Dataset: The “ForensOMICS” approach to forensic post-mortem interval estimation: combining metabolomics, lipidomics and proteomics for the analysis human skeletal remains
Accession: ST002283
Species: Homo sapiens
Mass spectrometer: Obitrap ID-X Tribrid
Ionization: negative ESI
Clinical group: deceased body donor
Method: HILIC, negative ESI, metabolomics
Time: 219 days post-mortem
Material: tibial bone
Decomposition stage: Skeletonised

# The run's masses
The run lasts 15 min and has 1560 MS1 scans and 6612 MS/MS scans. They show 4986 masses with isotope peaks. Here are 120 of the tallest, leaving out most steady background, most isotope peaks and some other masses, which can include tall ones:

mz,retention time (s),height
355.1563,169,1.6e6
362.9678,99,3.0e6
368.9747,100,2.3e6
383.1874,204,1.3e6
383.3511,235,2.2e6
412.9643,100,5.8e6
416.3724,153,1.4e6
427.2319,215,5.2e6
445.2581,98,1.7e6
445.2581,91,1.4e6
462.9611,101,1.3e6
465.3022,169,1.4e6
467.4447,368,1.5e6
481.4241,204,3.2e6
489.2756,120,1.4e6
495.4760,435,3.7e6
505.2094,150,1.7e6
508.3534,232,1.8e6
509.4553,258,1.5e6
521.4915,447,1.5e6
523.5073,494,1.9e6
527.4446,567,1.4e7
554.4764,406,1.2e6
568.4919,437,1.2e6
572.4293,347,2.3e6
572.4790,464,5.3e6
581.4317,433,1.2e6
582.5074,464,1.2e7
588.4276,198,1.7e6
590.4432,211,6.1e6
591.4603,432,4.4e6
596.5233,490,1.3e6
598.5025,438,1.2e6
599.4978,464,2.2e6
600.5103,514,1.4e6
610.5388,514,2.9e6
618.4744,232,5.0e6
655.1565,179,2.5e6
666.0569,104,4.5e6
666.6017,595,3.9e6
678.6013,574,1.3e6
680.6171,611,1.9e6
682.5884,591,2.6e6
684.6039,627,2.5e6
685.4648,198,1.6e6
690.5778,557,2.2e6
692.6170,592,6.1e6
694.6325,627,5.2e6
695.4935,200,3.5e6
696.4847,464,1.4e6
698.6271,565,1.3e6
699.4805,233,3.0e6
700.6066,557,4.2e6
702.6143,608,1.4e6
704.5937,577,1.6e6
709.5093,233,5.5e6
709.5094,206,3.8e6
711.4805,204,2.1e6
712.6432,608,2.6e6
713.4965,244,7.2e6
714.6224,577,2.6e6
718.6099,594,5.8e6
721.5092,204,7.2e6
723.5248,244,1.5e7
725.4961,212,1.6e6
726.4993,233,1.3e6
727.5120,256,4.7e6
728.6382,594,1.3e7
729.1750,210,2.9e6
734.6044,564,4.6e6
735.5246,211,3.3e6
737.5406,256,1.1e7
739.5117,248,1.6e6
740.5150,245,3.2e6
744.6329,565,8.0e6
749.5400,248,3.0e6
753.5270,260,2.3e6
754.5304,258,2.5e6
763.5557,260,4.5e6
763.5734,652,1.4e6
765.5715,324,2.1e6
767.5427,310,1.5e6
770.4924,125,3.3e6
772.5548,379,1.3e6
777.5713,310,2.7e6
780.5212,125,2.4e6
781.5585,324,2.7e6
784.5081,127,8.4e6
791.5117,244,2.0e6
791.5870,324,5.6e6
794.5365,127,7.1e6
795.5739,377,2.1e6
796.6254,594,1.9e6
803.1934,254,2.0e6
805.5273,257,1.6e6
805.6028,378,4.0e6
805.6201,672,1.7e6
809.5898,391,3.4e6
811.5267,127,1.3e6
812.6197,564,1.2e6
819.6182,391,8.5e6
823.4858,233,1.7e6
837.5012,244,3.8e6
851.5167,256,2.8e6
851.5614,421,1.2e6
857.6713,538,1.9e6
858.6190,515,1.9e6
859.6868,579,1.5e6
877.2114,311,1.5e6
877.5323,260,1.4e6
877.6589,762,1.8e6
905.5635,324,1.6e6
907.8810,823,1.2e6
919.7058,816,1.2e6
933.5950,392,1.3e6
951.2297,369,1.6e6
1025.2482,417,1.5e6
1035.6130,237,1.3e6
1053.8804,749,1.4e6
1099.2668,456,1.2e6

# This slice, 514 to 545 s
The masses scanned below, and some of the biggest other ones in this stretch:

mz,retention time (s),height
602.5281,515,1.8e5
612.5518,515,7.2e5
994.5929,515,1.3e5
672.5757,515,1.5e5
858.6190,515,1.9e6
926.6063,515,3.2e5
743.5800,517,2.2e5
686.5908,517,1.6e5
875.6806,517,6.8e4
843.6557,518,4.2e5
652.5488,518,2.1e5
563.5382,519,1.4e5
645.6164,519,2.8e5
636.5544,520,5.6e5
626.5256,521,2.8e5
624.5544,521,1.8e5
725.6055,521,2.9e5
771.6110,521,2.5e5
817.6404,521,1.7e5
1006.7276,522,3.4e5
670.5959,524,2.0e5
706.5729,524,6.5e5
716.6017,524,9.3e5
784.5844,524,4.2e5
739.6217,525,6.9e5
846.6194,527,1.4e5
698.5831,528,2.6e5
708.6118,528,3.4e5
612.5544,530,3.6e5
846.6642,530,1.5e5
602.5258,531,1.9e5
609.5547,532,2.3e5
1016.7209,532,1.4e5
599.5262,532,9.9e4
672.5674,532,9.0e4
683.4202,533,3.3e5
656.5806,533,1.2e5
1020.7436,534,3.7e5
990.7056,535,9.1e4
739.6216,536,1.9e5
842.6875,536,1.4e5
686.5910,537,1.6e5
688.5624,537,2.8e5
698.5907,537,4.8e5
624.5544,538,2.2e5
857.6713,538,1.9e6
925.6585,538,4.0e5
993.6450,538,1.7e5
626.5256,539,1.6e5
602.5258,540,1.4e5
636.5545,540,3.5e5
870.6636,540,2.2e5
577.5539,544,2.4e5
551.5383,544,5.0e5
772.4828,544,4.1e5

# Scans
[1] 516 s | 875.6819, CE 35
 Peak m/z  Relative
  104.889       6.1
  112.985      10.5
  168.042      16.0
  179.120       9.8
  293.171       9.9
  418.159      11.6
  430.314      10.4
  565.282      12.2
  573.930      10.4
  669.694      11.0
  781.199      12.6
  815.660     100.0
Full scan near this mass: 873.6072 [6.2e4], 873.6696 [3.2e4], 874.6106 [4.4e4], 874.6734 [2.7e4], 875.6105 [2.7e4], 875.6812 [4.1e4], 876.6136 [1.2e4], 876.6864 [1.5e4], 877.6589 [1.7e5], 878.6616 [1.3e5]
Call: A weak lead: SM 42:1;O3, C47H95N2O7P, [M+HCOO]-. Estimated probability 0.67.
Assigned peaks: 815.660: C46H92N2O7P- (C2H4O2 lost); 293.171: C12H25N2O6-; 168.042: C4H11NO4P-

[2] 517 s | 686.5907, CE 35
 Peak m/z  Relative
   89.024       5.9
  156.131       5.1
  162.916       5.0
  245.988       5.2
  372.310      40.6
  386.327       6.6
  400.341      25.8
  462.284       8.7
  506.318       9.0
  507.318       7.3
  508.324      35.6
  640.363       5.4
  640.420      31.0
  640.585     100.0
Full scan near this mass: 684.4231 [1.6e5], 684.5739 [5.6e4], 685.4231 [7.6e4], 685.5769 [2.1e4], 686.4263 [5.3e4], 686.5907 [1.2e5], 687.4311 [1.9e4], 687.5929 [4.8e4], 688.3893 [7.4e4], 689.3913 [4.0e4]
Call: The ion is C40H80NO7-. Estimated probability 0.96.
Assigned peaks: 640.585: C39H78NO5- (CH2O2 lost); 400.341: C23H46NO4-; 386.327: C22H44NO4-; 372.310: C21H42NO4-; 89.024: C3H5O3-

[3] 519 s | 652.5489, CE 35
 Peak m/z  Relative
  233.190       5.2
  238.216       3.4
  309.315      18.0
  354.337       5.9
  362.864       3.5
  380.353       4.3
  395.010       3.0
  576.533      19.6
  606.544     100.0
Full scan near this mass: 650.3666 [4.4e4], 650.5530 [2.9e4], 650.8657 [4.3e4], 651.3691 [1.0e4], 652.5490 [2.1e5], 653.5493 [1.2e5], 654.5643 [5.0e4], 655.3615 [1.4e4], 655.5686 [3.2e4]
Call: The ion is C39H74NO6-. Estimated probability 1.00.
Assigned peaks: 606.544: C38H72NO4- (CH2O2 lost); 576.533: C37H70NO3- (C2H4O3 lost); 380.353: C24H46NO2-; 354.337: C22H44NO2-; 309.315: C21H41O-; 233.190: C16H25O-

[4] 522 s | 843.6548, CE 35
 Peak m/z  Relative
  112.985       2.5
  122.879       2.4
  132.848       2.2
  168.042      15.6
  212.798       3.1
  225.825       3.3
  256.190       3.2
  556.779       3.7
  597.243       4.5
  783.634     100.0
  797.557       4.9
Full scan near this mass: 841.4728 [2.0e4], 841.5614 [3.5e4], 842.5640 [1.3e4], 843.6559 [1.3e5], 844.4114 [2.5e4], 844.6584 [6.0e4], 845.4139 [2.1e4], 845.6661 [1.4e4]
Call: SM 41:2;O2, C46H91N2O6P, [M+HCOO]-; sphingomyelin by its class-specific fragments. Sum composition; the individual chains are not resolved.
Assigned peaks: 783.634: C45H88N2O6P- (C2H4O2 lost); 168.042: C4H11NO4P-

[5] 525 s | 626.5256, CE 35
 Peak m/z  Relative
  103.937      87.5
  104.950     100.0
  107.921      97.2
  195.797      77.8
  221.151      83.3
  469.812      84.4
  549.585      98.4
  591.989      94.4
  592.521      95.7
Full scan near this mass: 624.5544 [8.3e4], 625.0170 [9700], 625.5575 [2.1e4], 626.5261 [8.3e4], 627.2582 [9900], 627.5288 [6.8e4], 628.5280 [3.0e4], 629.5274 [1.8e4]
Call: Likely inorganic or metal-containing ion. Estimated probability 0.65.

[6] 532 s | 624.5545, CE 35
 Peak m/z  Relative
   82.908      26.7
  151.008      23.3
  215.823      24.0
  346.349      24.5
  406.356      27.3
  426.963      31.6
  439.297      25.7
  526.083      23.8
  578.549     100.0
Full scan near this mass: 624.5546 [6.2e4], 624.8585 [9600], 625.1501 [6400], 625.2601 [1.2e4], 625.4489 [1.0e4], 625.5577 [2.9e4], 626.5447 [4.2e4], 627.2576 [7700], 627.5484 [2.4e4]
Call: Ion formula probably C38H74NO5-. Much of the strong signal is not assigned to this ion.

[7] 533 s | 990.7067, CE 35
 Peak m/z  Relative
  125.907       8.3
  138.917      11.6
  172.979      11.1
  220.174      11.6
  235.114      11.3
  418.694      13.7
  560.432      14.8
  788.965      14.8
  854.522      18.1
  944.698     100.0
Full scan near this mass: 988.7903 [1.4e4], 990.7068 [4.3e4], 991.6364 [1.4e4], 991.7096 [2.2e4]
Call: Ion formula probably C53H100NO15-. A better scan would help confirm this. Estimated probability 0.73.
Assigned peaks: 944.698: C52H98NO13- (CH2O2 lost); 235.114: C17H15O-

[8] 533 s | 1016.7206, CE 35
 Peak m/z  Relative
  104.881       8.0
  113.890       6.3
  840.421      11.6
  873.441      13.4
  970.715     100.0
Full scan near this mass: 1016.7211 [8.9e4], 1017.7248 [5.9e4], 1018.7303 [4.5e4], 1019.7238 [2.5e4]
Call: Ion formula probably C55H102NO15-. Estimated probability 0.72.
Assigned peaks: 970.715: C54H100NO13- (CH2O2 lost)

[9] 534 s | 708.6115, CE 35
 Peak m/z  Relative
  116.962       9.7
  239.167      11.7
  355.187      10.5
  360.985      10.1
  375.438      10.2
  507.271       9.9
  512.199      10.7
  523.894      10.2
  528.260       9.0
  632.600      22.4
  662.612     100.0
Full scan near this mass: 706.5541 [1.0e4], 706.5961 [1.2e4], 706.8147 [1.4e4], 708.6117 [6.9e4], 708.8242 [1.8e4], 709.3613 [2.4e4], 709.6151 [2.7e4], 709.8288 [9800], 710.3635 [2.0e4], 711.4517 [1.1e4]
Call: Ion formula probably C43H82NO6-. Estimated probability 0.55.
Assigned peaks: 662.612: C42H80NO4- (CH2O2 lost); 632.600: C41H78NO3- (C2H4O3 lost)

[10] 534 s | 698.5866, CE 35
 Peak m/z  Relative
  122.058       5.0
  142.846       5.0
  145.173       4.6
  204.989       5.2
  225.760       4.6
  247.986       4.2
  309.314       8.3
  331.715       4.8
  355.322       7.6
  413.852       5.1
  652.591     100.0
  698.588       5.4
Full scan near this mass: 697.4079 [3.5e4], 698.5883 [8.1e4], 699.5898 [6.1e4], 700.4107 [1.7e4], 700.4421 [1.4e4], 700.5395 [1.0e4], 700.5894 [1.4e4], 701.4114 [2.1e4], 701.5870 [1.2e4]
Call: Likely inorganic or metal-containing ion. Estimated probability 0.65.

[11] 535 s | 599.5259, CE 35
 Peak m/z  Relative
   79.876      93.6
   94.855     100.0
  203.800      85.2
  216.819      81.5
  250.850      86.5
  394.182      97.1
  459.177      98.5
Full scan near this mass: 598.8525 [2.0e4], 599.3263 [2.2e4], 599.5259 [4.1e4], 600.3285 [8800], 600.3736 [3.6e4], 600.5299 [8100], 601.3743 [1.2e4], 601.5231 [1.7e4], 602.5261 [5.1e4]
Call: Likely inorganic or metal-containing ion. Estimated probability 0.65.

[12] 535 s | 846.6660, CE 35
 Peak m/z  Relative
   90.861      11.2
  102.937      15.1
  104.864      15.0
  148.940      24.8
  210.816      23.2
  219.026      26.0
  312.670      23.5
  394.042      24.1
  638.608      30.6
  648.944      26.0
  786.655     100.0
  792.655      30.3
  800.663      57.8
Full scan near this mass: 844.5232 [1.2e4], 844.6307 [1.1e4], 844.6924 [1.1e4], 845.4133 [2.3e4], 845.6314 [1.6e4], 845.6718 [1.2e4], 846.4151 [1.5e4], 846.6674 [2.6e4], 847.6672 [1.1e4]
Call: The ion is C47H92NO11-. A better scan would help confirm this. Estimated probability 0.96.
Assigned peaks: 800.663: C46H90NO9- (CH2O2 lost); 792.655: C44H90NO10- (C3H2O lost); 638.608: C40H80NO4-

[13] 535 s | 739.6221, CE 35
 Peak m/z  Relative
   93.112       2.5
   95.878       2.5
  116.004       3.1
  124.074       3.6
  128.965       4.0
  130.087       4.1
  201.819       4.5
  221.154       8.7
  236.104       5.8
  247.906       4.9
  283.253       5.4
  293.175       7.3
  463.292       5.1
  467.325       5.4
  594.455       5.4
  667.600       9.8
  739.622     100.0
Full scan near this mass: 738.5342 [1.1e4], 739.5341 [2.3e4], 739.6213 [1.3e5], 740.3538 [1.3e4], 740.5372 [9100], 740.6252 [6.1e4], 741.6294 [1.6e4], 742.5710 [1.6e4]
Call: Ion formula probably C48H83O5-. This ion alone may not settle the call.

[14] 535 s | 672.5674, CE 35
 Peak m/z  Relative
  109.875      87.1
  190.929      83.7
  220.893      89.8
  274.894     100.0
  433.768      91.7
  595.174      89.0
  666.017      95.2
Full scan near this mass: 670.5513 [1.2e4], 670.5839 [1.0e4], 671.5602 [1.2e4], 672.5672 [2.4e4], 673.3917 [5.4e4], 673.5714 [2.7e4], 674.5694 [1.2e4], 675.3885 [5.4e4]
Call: Likely inorganic or metal-containing ion. Estimated probability 0.65.

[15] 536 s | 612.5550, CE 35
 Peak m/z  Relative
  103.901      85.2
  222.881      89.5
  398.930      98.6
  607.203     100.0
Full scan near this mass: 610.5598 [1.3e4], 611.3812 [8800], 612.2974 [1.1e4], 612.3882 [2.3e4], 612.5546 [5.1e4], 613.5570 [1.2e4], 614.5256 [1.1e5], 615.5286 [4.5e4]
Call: Likely inorganic or metal-containing ion. Estimated probability 0.65.

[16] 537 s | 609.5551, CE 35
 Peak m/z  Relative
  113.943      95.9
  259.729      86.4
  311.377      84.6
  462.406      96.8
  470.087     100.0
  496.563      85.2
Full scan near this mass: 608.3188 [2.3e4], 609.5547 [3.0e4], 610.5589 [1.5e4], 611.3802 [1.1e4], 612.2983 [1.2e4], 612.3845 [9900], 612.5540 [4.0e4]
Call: Ion formula probably C37H73N2O4-. A better scan would help confirm this. Much of the strong signal is not assigned to this ion.

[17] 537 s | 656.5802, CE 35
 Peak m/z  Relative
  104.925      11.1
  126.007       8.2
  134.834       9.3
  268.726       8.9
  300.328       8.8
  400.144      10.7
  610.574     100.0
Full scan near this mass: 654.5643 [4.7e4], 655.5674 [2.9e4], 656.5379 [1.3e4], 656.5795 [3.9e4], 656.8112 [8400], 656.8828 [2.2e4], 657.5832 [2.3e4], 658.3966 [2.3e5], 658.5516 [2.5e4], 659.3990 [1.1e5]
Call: Ion formula probably C39H78NO6-. Estimated probability 0.75. The spectrum may be mixed.
Assigned peaks: 610.574: C38H76NO4- (CH2O2 lost); 300.328: C19H42NO-

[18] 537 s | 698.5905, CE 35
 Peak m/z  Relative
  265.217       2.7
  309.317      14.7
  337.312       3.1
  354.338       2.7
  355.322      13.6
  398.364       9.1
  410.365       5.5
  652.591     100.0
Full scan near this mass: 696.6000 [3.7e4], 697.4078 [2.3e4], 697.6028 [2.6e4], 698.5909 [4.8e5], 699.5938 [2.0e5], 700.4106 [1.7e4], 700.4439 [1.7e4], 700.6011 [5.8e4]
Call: C41H80NO7-; most likely C40H79NO5 as [M+HCOO]-. No structure assigned. Estimated probability 0.99.
Assigned peaks: 652.591: C40H78NO5- (CH2O2 lost); 410.365: C25H48NO3-; 398.364: C24H48NO3-; 355.322: C22H43O3-; 309.317: C21H41O-

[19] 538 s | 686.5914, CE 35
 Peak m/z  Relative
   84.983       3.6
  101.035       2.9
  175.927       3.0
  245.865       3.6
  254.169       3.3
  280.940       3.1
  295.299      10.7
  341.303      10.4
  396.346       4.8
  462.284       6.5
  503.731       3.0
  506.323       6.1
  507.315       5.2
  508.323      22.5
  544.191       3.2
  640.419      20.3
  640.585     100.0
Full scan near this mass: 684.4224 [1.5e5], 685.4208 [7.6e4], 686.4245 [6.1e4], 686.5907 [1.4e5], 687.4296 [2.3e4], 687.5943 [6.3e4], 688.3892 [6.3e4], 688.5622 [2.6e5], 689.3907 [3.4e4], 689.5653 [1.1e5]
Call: The ion is C40H80NO7-. Estimated probability 0.99. Likely class: Sphingolipids.
Assigned peaks: 640.585: C39H78NO5- (CH2O2 lost); 396.346: C24H46NO3-; 341.303: C21H41O3-; 295.299: C20H39O-

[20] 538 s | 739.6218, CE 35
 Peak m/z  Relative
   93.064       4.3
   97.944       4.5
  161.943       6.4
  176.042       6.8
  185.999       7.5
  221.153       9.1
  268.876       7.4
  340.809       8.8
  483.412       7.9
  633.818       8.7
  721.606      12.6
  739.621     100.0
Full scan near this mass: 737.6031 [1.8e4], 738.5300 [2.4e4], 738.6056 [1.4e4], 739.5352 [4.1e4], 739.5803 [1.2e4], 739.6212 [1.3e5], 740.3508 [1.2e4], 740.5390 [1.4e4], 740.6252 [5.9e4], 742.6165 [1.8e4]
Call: Ion formula probably C48H83O5-. This ion alone may not settle the call.

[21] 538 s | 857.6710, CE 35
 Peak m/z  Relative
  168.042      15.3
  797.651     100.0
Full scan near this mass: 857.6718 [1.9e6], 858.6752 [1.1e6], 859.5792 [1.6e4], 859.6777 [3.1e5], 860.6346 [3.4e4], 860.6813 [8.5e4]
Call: Lipid SM 42:2;O2 (C47H93N2O6P, [M+HCOO]-); chains and positions are not fixed. Estimated probability 1.00.
Assigned peaks: 797.651: C46H90N2O6P- (C2H4O2 lost); 168.042: C4H11NO4P-

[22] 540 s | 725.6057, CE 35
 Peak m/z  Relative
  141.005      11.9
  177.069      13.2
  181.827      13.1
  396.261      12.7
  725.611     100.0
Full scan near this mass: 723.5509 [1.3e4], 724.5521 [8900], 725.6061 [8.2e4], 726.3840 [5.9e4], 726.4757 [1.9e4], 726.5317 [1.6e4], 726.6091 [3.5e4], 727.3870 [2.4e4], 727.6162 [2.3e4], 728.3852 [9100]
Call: Ion formula probably C47H81O5-. This ion alone may not settle the call.

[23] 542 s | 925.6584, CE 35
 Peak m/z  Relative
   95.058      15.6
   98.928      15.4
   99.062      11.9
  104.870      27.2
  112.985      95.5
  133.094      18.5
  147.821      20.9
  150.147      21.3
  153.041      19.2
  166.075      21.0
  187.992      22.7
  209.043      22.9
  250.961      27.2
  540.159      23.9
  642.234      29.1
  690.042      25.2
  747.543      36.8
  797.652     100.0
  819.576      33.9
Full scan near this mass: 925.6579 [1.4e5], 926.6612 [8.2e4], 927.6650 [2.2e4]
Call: Appears at about the same time as scan 21, and the two masses fit one molecule, C47H93N2O6P, as [M+HCOO]- there and [M+HCOO+HCOONa]- here. That would make the ion C49H95N2NaO10P-.
Assigned peaks: 153.041: C4H9O6-; 112.985: C2H2NaO4-; 95.058: C3H8N2Na-

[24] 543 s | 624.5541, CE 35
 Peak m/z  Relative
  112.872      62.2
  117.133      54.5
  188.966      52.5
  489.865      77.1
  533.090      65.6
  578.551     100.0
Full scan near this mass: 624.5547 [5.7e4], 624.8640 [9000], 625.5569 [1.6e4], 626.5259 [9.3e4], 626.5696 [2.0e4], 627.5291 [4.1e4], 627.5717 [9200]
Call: Ion formula probably C38H74NO5-. Much of the strong signal is not assigned to this ion.

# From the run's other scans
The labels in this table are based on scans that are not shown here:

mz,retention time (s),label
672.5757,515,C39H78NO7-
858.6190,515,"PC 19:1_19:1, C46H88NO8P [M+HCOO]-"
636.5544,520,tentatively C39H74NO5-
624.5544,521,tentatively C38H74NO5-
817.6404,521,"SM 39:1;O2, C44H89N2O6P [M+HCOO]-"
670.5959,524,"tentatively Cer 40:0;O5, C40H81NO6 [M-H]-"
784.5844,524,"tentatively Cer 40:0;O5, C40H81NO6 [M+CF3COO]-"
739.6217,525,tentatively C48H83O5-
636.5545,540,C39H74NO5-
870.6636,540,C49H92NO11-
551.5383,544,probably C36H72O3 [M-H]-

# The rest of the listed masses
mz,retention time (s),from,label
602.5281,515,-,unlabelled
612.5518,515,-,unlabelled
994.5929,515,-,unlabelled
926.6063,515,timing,probably [M+HCOO+HCOONa]- of the molecule that gives 858.6190 (PC 19:1_19:1)
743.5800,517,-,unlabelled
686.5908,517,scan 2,C40H80NO7-
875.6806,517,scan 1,"tentatively SM 42:1;O3, C47H95N2O7P [M+HCOO]-"
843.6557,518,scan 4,"SM 41:2;O2, C46H91N2O6P [M+HCOO]-"
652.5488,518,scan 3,C39H74NO6-
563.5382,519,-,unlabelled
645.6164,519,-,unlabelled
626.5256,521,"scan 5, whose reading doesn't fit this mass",unlabelled
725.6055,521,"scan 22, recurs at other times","tentatively C47H81O5- (perhaps background, or a peak's tail)"
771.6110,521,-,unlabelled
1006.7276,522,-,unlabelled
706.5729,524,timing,probably [M+Cl]- of the molecule that gives 670.5959 (tentatively Cer 40:0;O5)
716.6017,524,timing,probably [M+HCOO]- of the molecule that gives 670.5959 (tentatively Cer 40:0;O5)
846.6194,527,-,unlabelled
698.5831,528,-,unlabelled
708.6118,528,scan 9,tentatively C43H82NO6-
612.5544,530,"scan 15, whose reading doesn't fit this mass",unlabelled
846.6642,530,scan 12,probably C47H92NO11-
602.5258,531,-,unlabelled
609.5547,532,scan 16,tentatively C37H73N2O4- (the spectrum may be mixed)
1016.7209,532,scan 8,tentatively C55H102NO15-
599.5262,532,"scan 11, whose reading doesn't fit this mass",unlabelled
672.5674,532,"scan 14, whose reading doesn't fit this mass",unlabelled
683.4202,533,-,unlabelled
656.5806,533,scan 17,tentatively C39H78NO6- (the spectrum may be mixed)
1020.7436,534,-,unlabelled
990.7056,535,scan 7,tentatively C53H100NO15-
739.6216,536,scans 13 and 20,tentatively C48H83O5-
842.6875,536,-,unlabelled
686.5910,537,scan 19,C40H80NO7-
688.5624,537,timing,probably [M+Cl]- of the molecule that gives 698.5907 (C40H79NO5)
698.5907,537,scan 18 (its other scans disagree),probably C40H79NO5 [M+HCOO]-
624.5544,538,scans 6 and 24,tentatively C38H74NO5- (the spectrum may be mixed)
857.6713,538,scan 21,"SM 42:2;O2, C47H93N2O6P [M+HCOO]-"
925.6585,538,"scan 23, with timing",probably [M+HCOO+HCOONa]- of the molecule that gives 857.6713 (SM 42:2;O2)
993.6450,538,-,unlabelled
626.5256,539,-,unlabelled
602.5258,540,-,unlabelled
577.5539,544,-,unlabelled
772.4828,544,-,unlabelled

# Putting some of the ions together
- At 515 s, 2 masses probably come from one molecule, PC 19:1_19:1 (C46H88NO8P): 858.6190 [M+HCOO]- and 926.6063 [M+HCOO+HCOONa]-.
- At 524 s, 3 masses probably come from one molecule, tentatively Cer 40:0;O5 (C40H81NO6): 670.5959 [M-H]-, 716.6017 [M+HCOO]- and 706.5729 [M+Cl]-.
- At 537 s, 2 masses probably come from one molecule, C40H79NO5: 698.5907 [M+HCOO]- and 688.5624 [M+Cl]-.
- At 538 s, 2 masses probably come from one molecule, SM 42:2;O2 (C47H93N2O6P): 857.6713 [M+HCOO]- and 925.6585 [M+HCOO+HCOONa]-.